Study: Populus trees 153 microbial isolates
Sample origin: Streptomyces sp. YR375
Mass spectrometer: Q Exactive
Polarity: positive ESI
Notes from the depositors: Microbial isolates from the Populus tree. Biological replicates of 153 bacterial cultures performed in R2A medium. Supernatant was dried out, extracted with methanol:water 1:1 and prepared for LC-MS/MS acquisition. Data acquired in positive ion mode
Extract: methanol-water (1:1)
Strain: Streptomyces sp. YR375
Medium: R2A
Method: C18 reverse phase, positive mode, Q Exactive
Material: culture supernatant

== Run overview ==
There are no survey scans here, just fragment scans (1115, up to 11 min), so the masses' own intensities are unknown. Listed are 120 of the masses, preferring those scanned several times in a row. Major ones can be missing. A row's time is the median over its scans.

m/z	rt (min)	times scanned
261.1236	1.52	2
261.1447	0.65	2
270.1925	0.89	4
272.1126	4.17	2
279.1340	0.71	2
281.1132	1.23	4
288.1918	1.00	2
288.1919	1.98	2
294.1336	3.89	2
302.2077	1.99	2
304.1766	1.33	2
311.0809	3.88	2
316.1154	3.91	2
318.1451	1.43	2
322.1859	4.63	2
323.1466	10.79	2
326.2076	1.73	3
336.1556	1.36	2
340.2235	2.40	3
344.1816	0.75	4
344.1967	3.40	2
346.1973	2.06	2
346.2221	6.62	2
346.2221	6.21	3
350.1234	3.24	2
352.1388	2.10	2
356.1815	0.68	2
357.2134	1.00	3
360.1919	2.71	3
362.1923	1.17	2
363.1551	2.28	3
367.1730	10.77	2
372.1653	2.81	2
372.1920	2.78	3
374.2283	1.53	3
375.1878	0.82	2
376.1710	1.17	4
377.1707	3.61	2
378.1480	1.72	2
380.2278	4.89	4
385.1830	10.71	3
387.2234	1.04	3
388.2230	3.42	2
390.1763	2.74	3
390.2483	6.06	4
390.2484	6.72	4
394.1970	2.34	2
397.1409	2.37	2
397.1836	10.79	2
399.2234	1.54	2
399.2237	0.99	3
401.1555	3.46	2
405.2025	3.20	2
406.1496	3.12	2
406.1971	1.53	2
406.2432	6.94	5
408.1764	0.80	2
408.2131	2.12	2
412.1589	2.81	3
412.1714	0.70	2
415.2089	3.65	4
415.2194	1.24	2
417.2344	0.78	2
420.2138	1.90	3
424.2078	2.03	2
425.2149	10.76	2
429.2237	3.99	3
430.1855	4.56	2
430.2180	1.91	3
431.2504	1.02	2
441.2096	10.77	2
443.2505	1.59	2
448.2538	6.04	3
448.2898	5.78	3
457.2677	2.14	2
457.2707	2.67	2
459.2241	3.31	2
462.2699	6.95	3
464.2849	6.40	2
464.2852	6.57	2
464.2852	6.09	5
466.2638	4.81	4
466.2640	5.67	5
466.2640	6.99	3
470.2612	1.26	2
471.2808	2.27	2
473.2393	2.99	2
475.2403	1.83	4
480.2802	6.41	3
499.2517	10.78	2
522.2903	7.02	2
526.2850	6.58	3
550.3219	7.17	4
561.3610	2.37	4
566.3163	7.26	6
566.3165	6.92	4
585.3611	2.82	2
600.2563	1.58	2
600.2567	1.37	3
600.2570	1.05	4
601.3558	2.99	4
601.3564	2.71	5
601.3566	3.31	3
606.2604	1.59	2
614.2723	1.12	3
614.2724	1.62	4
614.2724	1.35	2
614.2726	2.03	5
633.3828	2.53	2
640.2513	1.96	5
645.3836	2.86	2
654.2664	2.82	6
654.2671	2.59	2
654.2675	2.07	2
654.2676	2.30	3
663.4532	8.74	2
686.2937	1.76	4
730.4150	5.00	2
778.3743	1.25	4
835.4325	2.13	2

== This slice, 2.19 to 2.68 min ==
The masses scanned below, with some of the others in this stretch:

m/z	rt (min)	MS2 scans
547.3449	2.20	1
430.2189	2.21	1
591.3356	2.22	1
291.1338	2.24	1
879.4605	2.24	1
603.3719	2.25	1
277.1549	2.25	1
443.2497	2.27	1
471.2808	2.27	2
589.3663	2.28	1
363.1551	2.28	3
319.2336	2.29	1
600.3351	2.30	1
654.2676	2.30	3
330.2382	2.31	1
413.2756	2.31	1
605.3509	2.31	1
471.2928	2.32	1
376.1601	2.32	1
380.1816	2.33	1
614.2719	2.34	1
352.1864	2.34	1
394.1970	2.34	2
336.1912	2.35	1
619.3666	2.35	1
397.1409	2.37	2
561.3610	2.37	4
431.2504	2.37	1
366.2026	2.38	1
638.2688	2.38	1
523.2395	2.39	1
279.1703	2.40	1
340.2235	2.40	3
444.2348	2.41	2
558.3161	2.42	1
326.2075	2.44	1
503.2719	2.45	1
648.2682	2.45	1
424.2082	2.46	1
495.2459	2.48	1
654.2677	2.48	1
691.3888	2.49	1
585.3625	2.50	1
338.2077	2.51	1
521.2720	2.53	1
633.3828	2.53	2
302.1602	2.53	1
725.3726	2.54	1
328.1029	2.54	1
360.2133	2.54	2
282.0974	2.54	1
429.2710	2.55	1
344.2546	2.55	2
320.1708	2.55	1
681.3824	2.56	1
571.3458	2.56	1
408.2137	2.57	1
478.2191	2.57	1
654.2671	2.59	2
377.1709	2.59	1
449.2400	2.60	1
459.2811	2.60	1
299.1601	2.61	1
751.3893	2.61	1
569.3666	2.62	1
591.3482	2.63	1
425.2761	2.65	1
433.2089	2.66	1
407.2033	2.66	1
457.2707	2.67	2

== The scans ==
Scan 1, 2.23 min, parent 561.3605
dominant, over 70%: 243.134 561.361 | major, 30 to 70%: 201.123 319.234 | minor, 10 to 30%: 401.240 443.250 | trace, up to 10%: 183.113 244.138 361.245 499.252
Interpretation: Neutral formula C25H48N6O8 ([M+H]+); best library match deferoxamine, SMILES CC(=O)N(O)CCCCCNC(=O)CCC(=O)N(O)CCCCCNC(=O)CCC(=O)N(O)CCCCCN. No standard was run, so an isomer is possible.
Assigned peaks: 561.361: precursor; 443.250: C20H35N4O7+ (C5H14N2O lost); 401.240: C18H33N4O6+ (C7H16N2O2 lost); 361.245: C16H33N4O5+; 319.234: C14H31N4O4+; 243.134: C11H19N2O4+; 201.123: C9H17N2O3+; 183.113: C9H15N2O2+

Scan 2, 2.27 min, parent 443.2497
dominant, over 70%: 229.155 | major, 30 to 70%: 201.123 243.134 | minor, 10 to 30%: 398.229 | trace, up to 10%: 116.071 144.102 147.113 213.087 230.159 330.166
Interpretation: Ion C20H35N4O7+, likely [M+H]+ of C20H34N4O7; structure open. (p = 0.71).
Assigned peaks: 398.229: C19H32N3O6+ (CH3NO lost); 330.166: C14H24N3O6+ (C6H11NO lost); 243.134: C11H19N2O4+; 229.155: C11H21N2O3+; 213.087: C9H13N2O4+; 201.123: C9H17N2O3+; 147.113: C6H15N2O2+; 144.102: C7H14NO2+; 116.071: C5H10NO2+

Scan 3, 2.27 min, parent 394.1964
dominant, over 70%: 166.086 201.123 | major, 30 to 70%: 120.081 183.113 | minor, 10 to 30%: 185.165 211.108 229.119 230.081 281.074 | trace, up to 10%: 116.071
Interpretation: Ion C19H28N3O6+, likely [M+H]+ of C19H27N3O6; structure open. (p = 0.98). Likely class: Polypeptides.
Assigned peaks: 230.081: C13H12NO3+ (C6H16N2O3 lost); 229.119: C10H17N2O4+ (C9H11NO2 lost); 211.108: C10H15N2O3+ (C9H13NO3 lost); 201.123: C9H17N2O3+ (C10H11NO3 lost); 185.165: C10H21N2O+; 183.113: C9H15N2O2+; 166.086: C9H12NO2+; 120.081: C8H10N+; 116.071: C5H10NO2+
Ranked candidates for C19H27N3O6 [M+H]+: Glu-Val-Phe, CC(C)C(NC(=O)C(N)CCC(=O)O)C(=O)NC(Cc1ccccc1)C(=O)O, p=10%; not listed, p=90%

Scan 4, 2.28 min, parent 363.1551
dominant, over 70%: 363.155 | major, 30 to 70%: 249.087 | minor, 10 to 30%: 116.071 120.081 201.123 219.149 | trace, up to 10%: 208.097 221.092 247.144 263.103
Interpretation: Best ion formula, uncertain: C18H23N2O6+. (p = 0.56).
Assigned peaks: 363.155: precursor; 263.103: C13H15N2O4+ (C5H8O2 lost); 249.087: C12H13N2O4+ (C6H10O2 lost); 247.144: C14H19N2O2+ (C4H4O4 lost); 221.092: C11H13N2O3+ (C7H10O3 lost); 219.149: C13H19N2O+ (C5H4O5 lost); 208.097: C11H14NO3+ (C7H9NO3 lost); 201.123: C9H17N2O3+ (C9H6O3 lost); 120.081: C8H10N+; 116.071: C5H10NO2+

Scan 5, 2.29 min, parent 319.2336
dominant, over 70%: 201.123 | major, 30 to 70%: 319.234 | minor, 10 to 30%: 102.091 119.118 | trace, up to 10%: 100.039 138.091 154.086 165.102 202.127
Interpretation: Ion C14H31N4O4+, likely [M+H]+ of C14H30N4O4; structure open. (p = 0.90).
Assigned peaks: 319.234: precursor; 201.123: C9H17N2O3+ (C5H14N2O lost); 165.102: C9H13N2O+; 154.086: C8H12NO2+; 119.118: C5H15N2O+; 102.091: C5H12NO+; 100.039: C4H6NO2+
Ranked candidates for C14H30N4O4 [M+H]+: NCCCCCN(O)C(=O)CCC(=O)NCCCCCNO (in silico), p=17%; NCCCCCN(O)C(=O)CCC(=O)N(O)CCCCCN (in silico), p=4%; not listed, p=79%

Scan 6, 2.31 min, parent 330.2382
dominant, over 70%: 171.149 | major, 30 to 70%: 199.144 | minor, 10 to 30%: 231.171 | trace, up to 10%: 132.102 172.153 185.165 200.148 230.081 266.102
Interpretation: Ion C16H32N3O4+, likely [M+H]+ of C16H31N3O4; structure open. (p = 0.97).
Assigned peaks: 231.171: C11H23N2O3+ (C5H9NO lost); 199.144: C10H19N2O2+ (C6H13NO2 lost); 171.149: C9H19N2O+ (C7H13NO3 lost)
Ranked candidates for C16H31N3O4 [M+H]+: Val-Val-Ile, CCC(C)C(NC(=O)C(NC(=O)C(N)C(C)C)C(C)C)C(=O)O, p=25%; Val-Val-Leu, CC(C)CC(NC(=O)C(NC(=O)C(N)C(C)C)C(C)C)C(=O)O, p=16%; not listed, p=59%

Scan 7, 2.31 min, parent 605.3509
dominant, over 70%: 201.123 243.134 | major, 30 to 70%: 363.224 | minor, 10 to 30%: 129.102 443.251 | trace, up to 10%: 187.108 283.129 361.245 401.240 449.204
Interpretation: Ion C26H49N6O10+, likely [M+H]+ of C26H48N6O10; structure open. (p = 0.98). Likely class: Fatty Acyls.
Assigned peaks: 443.251: C20H35N4O7+ (C6H14N2O3 lost); 363.224: C15H31N4O6+; 361.245: C16H33N4O5+; 283.129: C13H19N2O5+; 243.134: C11H19N2O4+; 201.123: C9H17N2O3+; 187.108: C8H15N2O3+; 129.102: C6H13N2O+
Ranked candidates for C26H48N6O10 [M+H]+: CC(=O)N(O)CCCCCNC(=O)CCC(=O)N(O)CCCCCNC(=O)CCC(=O)N(O)CCCCCNC(=O)O, p=11%; not listed, p=89%

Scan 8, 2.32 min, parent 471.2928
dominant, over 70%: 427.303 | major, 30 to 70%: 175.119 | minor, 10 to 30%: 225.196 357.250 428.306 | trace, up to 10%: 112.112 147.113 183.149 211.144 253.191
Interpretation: Losses from the precursor: CO2 to 427.303. Low-mass fragments fit 147.113 C6H15N2O2+, 112.112 C7H14N+. Candidate ion formulas, none certain: C21H39N6O6+ 0.26. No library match.

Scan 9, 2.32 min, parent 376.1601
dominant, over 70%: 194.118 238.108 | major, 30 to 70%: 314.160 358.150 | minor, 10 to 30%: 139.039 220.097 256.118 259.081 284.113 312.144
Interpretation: The ion is C16H26NO9+. (p = 0.99).
Assigned peaks: 358.150: C16H24NO8+ (H2O lost); 314.160: C15H24NO6+ (CH2O3 lost); 312.144: C15H22NO6+ (CH2O2 + H2O lost); 284.113: C13H18NO6+ (C3H8O3 lost); 259.081: C11H15O7+ (C5H11NO2 lost); 256.118: C12H18NO5+ (C4H8O4 lost); 238.108: C12H16NO4+ (C4H10O5 lost); 194.118: C11H16NO2+ (C5H10O7 lost); 139.039: C7H7O3+

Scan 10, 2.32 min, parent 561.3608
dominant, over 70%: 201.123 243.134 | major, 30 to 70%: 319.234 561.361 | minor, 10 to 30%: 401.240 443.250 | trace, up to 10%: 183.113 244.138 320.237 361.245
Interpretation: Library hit: deferoxamine; C25H48N6O8; [M+H]+; CC(=O)N(O)CCCCCNC(=O)CCC(=O)N(O)CCCCCNC(=O)CCC(=O)N(O)CCCCCN.
Assigned peaks: 561.361: precursor; 443.250: C20H35N4O7+ (C5H14N2O lost); 401.240: C18H33N4O6+ (C7H16N2O2 lost); 361.245: C16H33N4O5+; 319.234: C14H31N4O4+; 243.134: C11H19N2O4+; 201.123: C9H17N2O3+; 183.113: C9H15N2O2+

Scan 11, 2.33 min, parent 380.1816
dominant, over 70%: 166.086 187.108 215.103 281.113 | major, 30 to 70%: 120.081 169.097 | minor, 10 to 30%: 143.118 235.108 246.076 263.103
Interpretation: Ion C18H26N3O6+, likely [M+H]+ of C18H25N3O6; structure open. (p = 1.00).
Assigned peaks: 281.113: C13H17N2O5+ (C5H9NO lost); 263.103: C13H15N2O4+ (C5H11NO2 lost); 246.076: C13H12NO4+ (C5H14N2O2 lost); 235.108: C12H15N2O3+ (C6H11NO3 lost); 215.103: C9H15N2O4+ (C9H11NO2 lost); 187.108: C8H15N2O3+ (C10H11NO3 lost); 169.097: C8H13N2O2+; 166.086: C9H12NO2+; 143.118: C7H15N2O+; 120.081: C8H10N+
Ranked candidates for C18H25N3O6 [M+H]+: Val-Asp-Phe, CC(C)C(N)C(=O)NC(CC(=O)O)C(=O)NC(Cc1ccccc1)C(=O)O, p=43%; not listed, p=57%

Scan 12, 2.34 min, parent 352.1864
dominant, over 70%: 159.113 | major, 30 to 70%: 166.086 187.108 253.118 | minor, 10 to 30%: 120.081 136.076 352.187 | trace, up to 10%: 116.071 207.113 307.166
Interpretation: Tentatively Val-Ser-Phe, CC(C)C(N)C(=O)NC(CO)C(=O)NC(Cc1ccccc1)C(=O)O or a related isomer (C17H25N3O5, [M+H]+). (p = 0.62). Likely class: Polypeptides.
Assigned peaks: 352.187: precursor; 307.166: C16H23N2O4+ (CH3NO lost); 253.118: C12H17N2O4+ (C5H9NO lost); 207.113: C11H15N2O2+ (C6H11NO3 lost); 187.108: C8H15N2O3+ (C9H11NO2 lost); 166.086: C9H12NO2+ (C8H14N2O3 lost); 159.113: C7H15N2O2+ (C10H11NO3 lost); 136.076: C8H10NO+; 120.081: C8H10N+; 116.071: C5H10NO2+

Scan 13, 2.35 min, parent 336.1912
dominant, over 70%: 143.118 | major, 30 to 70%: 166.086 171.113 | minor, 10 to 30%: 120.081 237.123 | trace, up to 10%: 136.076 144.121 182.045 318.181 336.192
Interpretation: Ion C17H26N3O4+, likely [M+H]+ of C17H25N3O4; structure open. (p = 0.95).
Assigned peaks: 336.192: precursor; 318.181: C17H24N3O3+ (H2O lost); 237.123: C12H17N2O3+ (C5H9NO lost); 171.113: C8H15N2O2+ (C9H11NO2 lost); 166.086: C9H12NO2+ (C8H14N2O2 lost); 143.118: C7H15N2O+ (C10H11NO3 lost); 136.076: C8H10NO+; 120.081: C8H10N+
Ranked candidates for C17H25N3O4 [M+H]+: Gly-Leu-Phe, CC(C)CC(NC(=O)CN)C(=O)NC(Cc1ccccc1)C(=O)O, p=13%; Leu-Gly-Phe, CC(C)CC(N)C(=O)NCC(=O)NC(Cc1ccccc1)C(=O)O, p=5%; Val-Ala-Phe, CC(NC(=O)C(N)C(C)C)C(=O)NC(Cc1ccccc1)C(=O)O, p=4%; not listed, p=78%

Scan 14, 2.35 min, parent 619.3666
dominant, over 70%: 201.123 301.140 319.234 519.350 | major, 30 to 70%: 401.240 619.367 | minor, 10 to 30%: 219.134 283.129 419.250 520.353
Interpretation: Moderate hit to Desferrioxamine G1, NCCCCCN(O)C(=O)CCC(=O)NCCCCCN(O)C(=O)CCC(=O)NCCCCCN(O)C(=O)CCC(=O)O; C27H50N6O10 as [M+H]+. The formula is firmer than the structure. Class: Lipids and lipid-like molecules / Fatty Acyls.
Assigned peaks: 619.367: precursor; 519.350: C23H47N6O7+ (C4H4O3 lost); 319.234: C14H31N4O4+; 301.140: C13H21N2O6+; 201.123: C9H17N2O3+

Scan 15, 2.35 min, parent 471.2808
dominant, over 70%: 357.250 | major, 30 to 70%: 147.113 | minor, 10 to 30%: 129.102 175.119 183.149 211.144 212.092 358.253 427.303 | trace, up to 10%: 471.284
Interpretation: Ion C22H39N4O7+, likely [M+H]+ of C22H38N4O7; structure open. (p = 0.79).
Assigned peaks: 471.284: precursor; 357.250: C17H33N4O4+ (C5H6O3 lost); 212.092: C10H14NO4+; 211.144: C11H19N2O2+; 183.149: C10H19N2O+; 175.119: C6H15N4O2+; 147.113: C6H15N2O2+; 129.102: C6H13N2O+

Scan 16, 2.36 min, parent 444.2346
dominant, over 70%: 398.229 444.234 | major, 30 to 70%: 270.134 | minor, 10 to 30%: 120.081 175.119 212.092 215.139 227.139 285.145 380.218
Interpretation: Ion C20H34N3O8+, likely [M+H]+ of C20H33N3O8; structure open. (p = 0.89). Likely class: Carboxylic acids and derivatives.
Assigned peaks: 444.234: precursor; 398.229: C19H32N3O6+ (CH2O2 lost); 380.218: C19H30N3O5+ (CH2O2 + H2O lost); 285.145: C13H21N2O5+ (C7H13NO3 lost); 270.134: C13H20NO5+ (C7H14N2O3 lost); 227.139: C11H19N2O3+; 215.139: C10H19N2O3+; 212.092: C10H14NO4+; 120.081: C8H10N+

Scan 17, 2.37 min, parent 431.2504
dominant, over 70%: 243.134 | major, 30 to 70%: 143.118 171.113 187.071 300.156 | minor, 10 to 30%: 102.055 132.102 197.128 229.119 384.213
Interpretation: Ion C19H35N4O7+, likely [M+H]+ of C19H34N4O7; structure open. (p = 0.86).
Assigned peaks: 384.213: C18H30N3O6+ (CH5NO lost); 300.156: C13H22N3O5+ (C6H13NO2 lost); 243.134: C11H19N2O4+ (C8H16N2O3 lost); 229.119: C10H17N2O4+; 197.128: C10H17N2O2+; 187.071: C7H11N2O4+; 171.113: C8H15N2O2+; 143.118: C7H15N2O+; 132.102: C6H14NO2+; 102.055: C4H8NO2+

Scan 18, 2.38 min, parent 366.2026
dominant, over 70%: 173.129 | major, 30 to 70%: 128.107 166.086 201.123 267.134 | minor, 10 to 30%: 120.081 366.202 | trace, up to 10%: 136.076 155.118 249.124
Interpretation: Ion C18H28N3O5+, likely [M+H]+ of C18H27N3O5; structure open. (p = 0.98). Likely class: Polypeptides.
Assigned peaks: 366.202: precursor; 267.134: C13H19N2O4+ (C5H9NO lost); 249.124: C13H17N2O3+ (C5H11NO2 lost); 201.123: C9H17N2O3+ (C9H11NO2 lost); 173.129: C8H17N2O2+ (C10H11NO3 lost); 166.086: C9H12NO2+; 155.118: C8H15N2O+; 136.076: C8H10NO+; 128.107: C7H14NO+; 120.081: C8H10N+
Ranked candidates for C18H27N3O5 [M+H]+: Val-Thr-Phe, CC(C)C(N)C(=O)NC(C(=O)NC(Cc1ccccc1)C(=O)O)C(C)O, p=44%; not listed, p=56%

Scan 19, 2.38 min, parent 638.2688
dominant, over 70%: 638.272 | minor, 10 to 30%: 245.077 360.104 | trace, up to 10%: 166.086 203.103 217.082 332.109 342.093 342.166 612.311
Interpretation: No formula scored well. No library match.

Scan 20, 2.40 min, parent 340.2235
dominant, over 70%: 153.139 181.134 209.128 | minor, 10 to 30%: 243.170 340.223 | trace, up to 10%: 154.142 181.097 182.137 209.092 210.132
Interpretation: Ion C17H30N3O4+, likely [M+H]+ of C17H29N3O4; structure open. (p = 0.98).
Assigned peaks: 340.223: precursor; 243.170: C12H23N2O3+ (C5H7NO lost); 209.128: C11H17N2O2+ (C6H13NO2 lost); 181.134: C10H17N2O+ (C7H13NO3 lost); 153.139: C9H17N2+ (C8H13NO4 lost)

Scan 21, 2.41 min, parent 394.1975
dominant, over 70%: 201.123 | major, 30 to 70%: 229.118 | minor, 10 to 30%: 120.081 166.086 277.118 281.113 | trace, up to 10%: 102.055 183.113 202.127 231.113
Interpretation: Glu-Val-Phe, CC(C)C(NC(=O)C(N)CCC(=O)O)C(=O)NC(Cc1ccccc1)C(=O)O or a close isomer (C19H27N3O6, [M+H]+). (p = 0.91).
Assigned peaks: 281.113: C13H17N2O5+ (C6H11NO lost); 277.118: C14H17N2O4+ (C5H11NO2 lost); 231.113: C13H15N2O2+ (C6H13NO4 lost); 229.118: C10H17N2O4+ (C9H11NO2 lost); 201.123: C9H17N2O3+ (C10H11NO3 lost); 183.113: C9H15N2O2+; 166.086: C9H12NO2+; 120.081: C8H10N+; 102.055: C4H8NO2+

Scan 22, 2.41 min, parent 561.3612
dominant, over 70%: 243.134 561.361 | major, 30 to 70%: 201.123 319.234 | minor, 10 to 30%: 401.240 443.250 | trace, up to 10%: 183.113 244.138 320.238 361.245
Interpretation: Neutral formula C25H48N6O8 ([M+H]+); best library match deferoxamine, SMILES CC(=O)N(O)CCCCCNC(=O)CCC(=O)N(O)CCCCCNC(=O)CCC(=O)N(O)CCCCCN. Belongs to Organic acids and derivatives > Carboxylic acids and derivatives.
Assigned peaks: 561.361: precursor; 443.250: C20H35N4O7+ (C5H14N2O lost); 401.240: C18H33N4O6+ (C7H16N2O2 lost); 361.245: C16H33N4O5+; 319.234: C14H31N4O4+; 243.134: C11H19N2O4+; 201.123: C9H17N2O3+; 183.113: C9H15N2O2+

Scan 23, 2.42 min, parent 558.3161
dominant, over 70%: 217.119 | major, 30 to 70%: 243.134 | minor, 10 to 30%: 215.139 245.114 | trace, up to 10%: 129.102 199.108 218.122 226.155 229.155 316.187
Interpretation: Low-mass fragments fit 129.102 C6H13N2O+. No formula scored well. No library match.

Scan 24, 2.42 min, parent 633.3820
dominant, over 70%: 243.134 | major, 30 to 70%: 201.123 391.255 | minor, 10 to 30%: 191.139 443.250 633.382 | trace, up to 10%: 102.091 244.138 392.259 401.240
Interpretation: Ion C28H53N6O10+, likely [M+H]+ of C28H52N6O10; structure open. (p = 0.96).
Assigned peaks: 633.382: precursor; 443.250: C20H35N4O7+ (C8H18N2O3 lost); 391.255: C17H35N4O6+; 243.134: C11H19N2O4+; 201.123: C9H17N2O3+; 191.139: C8H19N2O3+; 102.091: C5H12NO+
Ranked candidates for C28H52N6O10 [M+H]+: CC(=O)N(O)CCCCCNC(=O)CCC(=O)N(O)CCCCCNC(=O)CCC(=O)N(O)CCCCCNC(=O)C(C)O (in silico), p=20%; not listed, p=80%

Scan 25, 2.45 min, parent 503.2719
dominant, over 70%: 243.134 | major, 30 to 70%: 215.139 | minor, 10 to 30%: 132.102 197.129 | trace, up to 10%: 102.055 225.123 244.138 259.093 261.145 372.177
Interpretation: Tentatively CC(C)CC(N)C(=O)NC(CCC(=O)O)C(=O)NC(CCC(=O)O)C(=O)NC(CC(C)C)C(=O)O or a related isomer (C22H38N4O9, [M+H]+). (p = 0.51). Likely class: Polypeptides.
Assigned peaks: 372.177: C16H26N3O7+ (C6H13NO2 lost); 261.145: C11H21N2O5+; 259.093: C10H15N2O6+; 243.134: C11H19N2O4+; 225.123: C11H17N2O3+; 215.139: C10H19N2O3+; 197.129: C10H17N2O2+; 132.102: C6H14NO2+; 102.055: C4H8NO2+
Ranked candidates for C22H38N4O9 [M+H]+: CC(C)CC(N)C(=O)NC(CCC(=O)O)C(=O)NC(CCC(=O)O)C(=O)NC(CC(C)C)C(=O)O, p=16%; not listed, p=84%

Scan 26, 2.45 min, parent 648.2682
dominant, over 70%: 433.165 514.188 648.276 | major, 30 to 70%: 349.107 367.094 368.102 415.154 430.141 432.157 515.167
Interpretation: Candidate ion formulas, none certain: C36H39N3NaO7+ 0.18. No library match.

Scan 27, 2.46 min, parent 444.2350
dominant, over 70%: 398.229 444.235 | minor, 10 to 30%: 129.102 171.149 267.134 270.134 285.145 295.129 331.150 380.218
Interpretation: Ion C20H34N3O8+, likely [M+H]+ of C20H33N3O8; structure open. (p = 0.90).
Assigned peaks: 444.235: precursor; 398.229: C19H32N3O6+ (CH2O2 lost); 380.218: C19H30N3O5+ (CH2O2 + H2O lost); 331.150: C14H23N2O7+ (C6H11NO lost); 295.129: C14H19N2O5+ (C6H15NO3 lost); 285.145: C13H21N2O5+ (C7H13NO3 lost); 270.134: C13H20NO5+ (C7H14N2O3 lost); 267.134: C13H19N2O4+ (C7H15NO4 lost); 171.149: C9H19N2O+; 129.102: C6H13N2O+

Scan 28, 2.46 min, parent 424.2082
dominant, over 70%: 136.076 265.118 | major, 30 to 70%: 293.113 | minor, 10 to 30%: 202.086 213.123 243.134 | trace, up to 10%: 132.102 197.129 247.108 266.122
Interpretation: Tentatively Tyr-Leu-Glu, CC(C)CC(NC(=O)C(N)Cc1ccc(O)cc1)C(=O)NC(CCC(=O)O)C(=O)O or a related isomer (C20H29N3O7, [M+H]+). (p = 0.51).
Assigned peaks: 293.113: C14H17N2O5+ (C6H13NO2 lost); 265.118: C13H17N2O4+ (C7H13NO3 lost); 247.108: C13H15N2O3+ (C7H15NO4 lost); 243.134: C11H19N2O4+ (C9H11NO3 lost); 213.123: C10H17N2O3+; 202.086: C12H12NO2+; 197.129: C10H17N2O2+; 136.076: C8H10NO+; 132.102: C6H14NO2+

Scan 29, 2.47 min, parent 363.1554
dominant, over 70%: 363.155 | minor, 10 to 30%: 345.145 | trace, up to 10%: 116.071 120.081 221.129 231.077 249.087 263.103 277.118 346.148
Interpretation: Best ion formula, uncertain: C18H23N2O6+. (p = 0.68).
Assigned peaks: 363.155: precursor; 345.145: C18H21N2O5+ (H2O lost); 277.118: C14H17N2O4+ (C4H6O2 lost); 263.103: C13H15N2O4+ (C5H8O2 lost); 249.087: C12H13N2O4+ (C6H10O2 lost); 231.077: C12H11N2O3+ (C6H12O3 lost); 221.129: C12H17N2O2+ (C6H6O4 lost); 120.081: C8H10N+; 116.071: C5H10NO2+

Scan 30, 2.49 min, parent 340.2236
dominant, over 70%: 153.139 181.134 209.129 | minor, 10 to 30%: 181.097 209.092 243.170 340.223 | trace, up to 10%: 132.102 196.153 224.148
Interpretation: Ion C17H30N3O4+, likely [M+H]+ of C17H29N3O4; structure open. (p = 0.98).
Assigned peaks: 340.223: precursor; 243.170: C12H23N2O3+ (C5H7NO lost); 209.129: C11H17N2O2+ (C6H13NO2 lost); 209.092: C10H13N2O3+ (C7H17NO lost); 181.134: C10H17N2O+ (C7H13NO3 lost); 181.097: C9H13N2O2+ (C8H17NO2 lost); 153.139: C9H17N2+ (C8H13NO4 lost); 132.102: C6H14NO2+

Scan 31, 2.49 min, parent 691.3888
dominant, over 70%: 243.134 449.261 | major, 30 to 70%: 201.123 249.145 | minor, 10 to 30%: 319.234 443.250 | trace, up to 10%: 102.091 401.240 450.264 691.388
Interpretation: Ion C30H55N6O12+, likely [M+H]+ of C30H54N6O12; structure open. (p = 0.71).
Assigned peaks: 691.388: precursor; 449.261: C19H37N4O8+; 319.234: C14H31N4O4+; 249.145: C10H21N2O5+; 243.134: C11H19N2O4+; 201.123: C9H17N2O3+; 102.091: C5H12NO+

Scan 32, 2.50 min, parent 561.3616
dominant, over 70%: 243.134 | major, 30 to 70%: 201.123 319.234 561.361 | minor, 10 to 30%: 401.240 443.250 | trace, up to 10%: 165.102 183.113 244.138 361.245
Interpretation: Level 2: deferoxamine | C25H48N6O8 | [M+H]+ | CC(=O)N(O)CCCCCNC(=O)CCC(=O)N(O)CCCCCNC(=O)CCC(=O)N(O)CCCCCN.
Assigned peaks: 561.361: precursor; 443.250: C20H35N4O7+ (C5H14N2O lost); 401.240: C18H33N4O6+ (C7H16N2O2 lost); 361.245: C16H33N4O5+; 319.234: C14H31N4O4+; 243.134: C11H19N2O4+; 201.123: C9H17N2O3+; 183.113: C9H15N2O2+; 165.102: C9H13N2O+

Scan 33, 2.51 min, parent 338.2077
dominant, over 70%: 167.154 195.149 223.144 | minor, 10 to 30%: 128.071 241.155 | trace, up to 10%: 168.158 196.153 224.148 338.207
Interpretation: Ion C17H28N3O4+, likely [M+H]+ of C17H27N3O4; structure open. (p = 0.89). Likely class: Carboxylic acids and derivatives.
Assigned peaks: 338.207: precursor; 241.155: C12H21N2O3+ (C5H7NO lost); 223.144: C12H19N2O2+ (C5H9NO2 lost); 195.149: C11H19N2O+ (C6H9NO3 lost); 167.154: C10H19N2+ (C7H9NO4 lost); 128.071: C6H10NO2+

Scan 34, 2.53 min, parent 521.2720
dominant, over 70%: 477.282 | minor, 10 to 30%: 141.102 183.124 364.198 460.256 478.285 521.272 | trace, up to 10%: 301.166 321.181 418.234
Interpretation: Best ion formula, uncertain: C24H37N6O7+. (p = 0.60).
Assigned peaks: 521.272: precursor; 477.282: C23H37N6O5+ (CO2 lost); 460.256: C23H34N5O5+ (CH3NO2 lost); 418.234: C22H32N3O5+ (C2H5N3O2 lost); 364.198: C17H26N5O4+ (C7H11NO3 lost); 321.181: C17H25N2O4+; 183.124: C8H15N4O+; 141.102: C7H13N2O+

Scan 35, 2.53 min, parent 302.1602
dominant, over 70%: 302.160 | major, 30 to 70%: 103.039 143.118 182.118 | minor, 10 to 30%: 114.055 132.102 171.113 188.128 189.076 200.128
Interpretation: Best ion formula, uncertain: C14H24NO6+. (p = 0.76).
Assigned peaks: 302.160: precursor; 200.128: C10H18NO3+ (C4H6O3 lost); 189.076: C8H13O5+ (C6H11NO lost); 188.128: C9H18NO3+ (C5H6O3 lost); 182.118: C10H16NO2+ (C4H8O4 lost); 132.102: C6H14NO2+ (C8H10O4 lost); 114.055: C5H8NO2+ (C9H16O4 lost); 103.039: C4H7O3+ (C10H17NO3 lost)

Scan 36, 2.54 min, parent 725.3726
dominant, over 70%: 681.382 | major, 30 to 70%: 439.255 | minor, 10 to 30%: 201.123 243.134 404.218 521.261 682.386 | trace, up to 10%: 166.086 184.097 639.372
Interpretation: Losses from the precursor: CO2 to 681.382. No formula scored well. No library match.

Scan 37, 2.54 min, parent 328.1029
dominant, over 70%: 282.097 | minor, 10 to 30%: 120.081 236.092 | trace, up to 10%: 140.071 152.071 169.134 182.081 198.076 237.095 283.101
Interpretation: [M+H]+ of C14H17NO8; best candidate, uncertain: O=C(O)CCC(NC(Cc1ccc(O)c(O)c1)C(=O)O)C(=O)O. (p = 0.57). Likely class: Carboxylic acids and derivatives.
Assigned peaks: 282.097: C13H16NO6+ (CH2O2 lost); 236.092: C12H14NO4+ (C2H4O4 lost); 198.076: C9H12NO4+ (C5H6O4 lost); 120.081: C8H10N+
Ranked candidates for C14H17NO8 [M+H]+: O=C(O)CCC(NC(Cc1ccc(O)c(O)c1)C(=O)O)C(=O)O, p=57%; not listed, p=43%

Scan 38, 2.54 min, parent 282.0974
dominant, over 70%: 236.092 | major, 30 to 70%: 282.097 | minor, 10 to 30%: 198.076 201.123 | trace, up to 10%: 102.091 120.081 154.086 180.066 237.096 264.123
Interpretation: The ion is C13H16NO6+. (p = 1.00).
Assigned peaks: 282.097: precursor; 236.092: C12H14NO4+ (CH2O2 lost); 198.076: C9H12NO4+ (C4H4O2 lost); 154.086: C8H12NO2+ (C5H4O4 lost); 120.081: C8H10N+ (C5H6O6 lost); 102.091: C5H12NO+ (C8H4O5 lost)

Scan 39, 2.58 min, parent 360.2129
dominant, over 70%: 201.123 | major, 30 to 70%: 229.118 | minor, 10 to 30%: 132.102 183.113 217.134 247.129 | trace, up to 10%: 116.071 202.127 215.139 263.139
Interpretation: Ion C16H30N3O6+, likely [M+H]+ of C16H29N3O6; structure open. (p = 0.98).
Assigned peaks: 263.139: C14H19N2O3+; 247.129: C10H19N2O5+ (C6H11NO lost); 229.118: C10H17N2O4+ (C6H13NO2 lost); 217.134: C13H17N2O+; 215.139: C10H19N2O3+ (C6H11NO3 lost); 201.123: C9H17N2O3+ (C7H13NO3 lost); 183.113: C9H15N2O2+ (C7H15NO4 lost); 132.102: C6H14NO2+; 116.071: C5H10NO2+

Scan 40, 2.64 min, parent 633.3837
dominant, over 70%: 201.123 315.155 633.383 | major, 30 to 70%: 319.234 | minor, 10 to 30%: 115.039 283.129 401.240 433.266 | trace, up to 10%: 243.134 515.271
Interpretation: Ion C28H53N6O10+, likely [M+H]+ of C28H52N6O10; structure open. (p = 0.98). Likely class: Fatty Acyls.
Assigned peaks: 633.383: precursor; 515.271: C23H39N4O9+ (C5H14N2O lost); 433.266: C19H37N4O7+; 319.234: C14H31N4O4+; 315.155: C14H23N2O6+; 283.129: C13H19N2O5+; 243.134: C11H19N2O4+; 201.123: C9H17N2O3+; 115.039: C5H7O3+

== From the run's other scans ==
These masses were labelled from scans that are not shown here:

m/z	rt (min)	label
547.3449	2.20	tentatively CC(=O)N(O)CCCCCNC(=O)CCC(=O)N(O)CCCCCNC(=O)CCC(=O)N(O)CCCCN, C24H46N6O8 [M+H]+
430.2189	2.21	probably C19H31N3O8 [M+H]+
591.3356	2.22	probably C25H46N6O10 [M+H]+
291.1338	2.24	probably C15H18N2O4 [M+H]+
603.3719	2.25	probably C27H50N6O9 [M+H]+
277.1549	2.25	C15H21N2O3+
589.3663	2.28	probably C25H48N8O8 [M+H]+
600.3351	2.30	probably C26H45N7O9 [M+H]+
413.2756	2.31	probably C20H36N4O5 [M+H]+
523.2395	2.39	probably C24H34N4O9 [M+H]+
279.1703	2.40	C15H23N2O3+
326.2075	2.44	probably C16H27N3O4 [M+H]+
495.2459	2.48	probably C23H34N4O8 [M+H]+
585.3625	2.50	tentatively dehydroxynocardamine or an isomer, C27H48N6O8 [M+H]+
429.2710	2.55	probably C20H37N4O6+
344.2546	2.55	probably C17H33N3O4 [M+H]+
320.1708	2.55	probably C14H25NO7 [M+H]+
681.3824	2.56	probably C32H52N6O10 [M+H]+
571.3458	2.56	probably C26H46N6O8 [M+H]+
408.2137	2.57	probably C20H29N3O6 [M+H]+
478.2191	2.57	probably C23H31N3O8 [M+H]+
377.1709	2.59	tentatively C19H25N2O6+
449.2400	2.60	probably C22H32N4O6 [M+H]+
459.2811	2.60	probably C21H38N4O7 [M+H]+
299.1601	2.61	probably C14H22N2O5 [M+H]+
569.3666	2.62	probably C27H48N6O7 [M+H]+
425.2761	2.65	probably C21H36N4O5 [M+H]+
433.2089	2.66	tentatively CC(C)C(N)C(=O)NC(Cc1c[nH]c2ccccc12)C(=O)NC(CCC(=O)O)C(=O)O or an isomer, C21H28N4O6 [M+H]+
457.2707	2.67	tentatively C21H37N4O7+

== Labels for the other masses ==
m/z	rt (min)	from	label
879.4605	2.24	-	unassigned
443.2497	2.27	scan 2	probably C20H34N4O7 [M+H]+
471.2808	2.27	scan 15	probably C22H38N4O7 [M+H]+
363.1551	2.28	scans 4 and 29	tentatively C18H23N2O6+
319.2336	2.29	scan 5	probably C14H30N4O4 [M+H]+
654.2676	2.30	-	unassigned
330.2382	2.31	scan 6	probably C16H31N3O4 [M+H]+
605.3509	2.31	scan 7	probably C26H48N6O10 [M+H]+
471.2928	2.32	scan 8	unassigned
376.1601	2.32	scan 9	C16H26NO9+
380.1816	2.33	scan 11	probably C18H25N3O6 [M+H]+
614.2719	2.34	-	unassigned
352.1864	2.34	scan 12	tentatively Val-Ser-Phe or an isomer, C17H25N3O5 [M+H]+
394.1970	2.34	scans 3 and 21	Glu-Val-Phe or an isomer, C19H27N3O6 [M+H]+
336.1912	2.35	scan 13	probably C17H25N3O4 [M+H]+
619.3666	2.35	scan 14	tentatively Desferrioxamine G1 or an isomer, C27H50N6O10 [M+H]+
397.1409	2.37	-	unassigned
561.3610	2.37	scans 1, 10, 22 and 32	putatively deferoxamine, C25H48N6O8 [M+H]+
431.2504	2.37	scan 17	probably C19H34N4O7 [M+H]+
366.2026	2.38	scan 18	probably C18H27N3O5 [M+H]+
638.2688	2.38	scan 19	unassigned
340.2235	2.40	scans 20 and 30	probably C17H29N3O4 [M+H]+
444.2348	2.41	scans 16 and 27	probably C20H33N3O8 [M+H]+
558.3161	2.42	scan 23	unassigned
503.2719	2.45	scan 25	tentatively CC(C)CC(N)C(=O)NC(CCC(=O)O)C(=O)NC(CCC(=O)O)C(=O)NC(CC(C)C)C(=O)O or an isomer, C22H38N4O9 [M+H]+
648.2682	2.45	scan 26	unassigned
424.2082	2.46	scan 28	tentatively Tyr-Leu-Glu or an isomer, C20H29N3O7 [M+H]+
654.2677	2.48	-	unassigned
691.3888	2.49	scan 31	probably C30H54N6O12 [M+H]+
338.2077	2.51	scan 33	probably C17H27N3O4 [M+H]+
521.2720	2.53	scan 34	tentatively C24H37N6O7+
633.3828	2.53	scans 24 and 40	probably C28H52N6O10 [M+H]+
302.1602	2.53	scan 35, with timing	probably [M+H-H2O]+ of the molecule that gives 320.1708 (C14H25NO7)
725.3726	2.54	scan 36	unassigned
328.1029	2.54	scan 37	tentatively O=C(O)CCC(NC(Cc1ccc(O)c(O)c1)C(=O)O)C(=O)O, C14H17NO8 [M+H]+
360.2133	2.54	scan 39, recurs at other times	probably C16H29N3O6 [M+H]+ (perhaps background, or a peak's tail)
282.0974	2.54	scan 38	C13H16NO6+
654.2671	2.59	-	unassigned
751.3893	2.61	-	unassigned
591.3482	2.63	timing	probably [M+Na]+ of the molecule that gives 569.3666 (C27H48N6O7)
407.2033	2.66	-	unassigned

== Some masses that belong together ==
- At 2.55 min, 2 masses probably come from one molecule, C14H25NO7: 320.1708 [M+H]+ and 302.1602 [M+H-H2O]+.
- At 2.62 min, 2 masses probably come from one molecule, C27H48N6O7: 569.3666 [M+H]+ and 591.3482 [M+Na]+.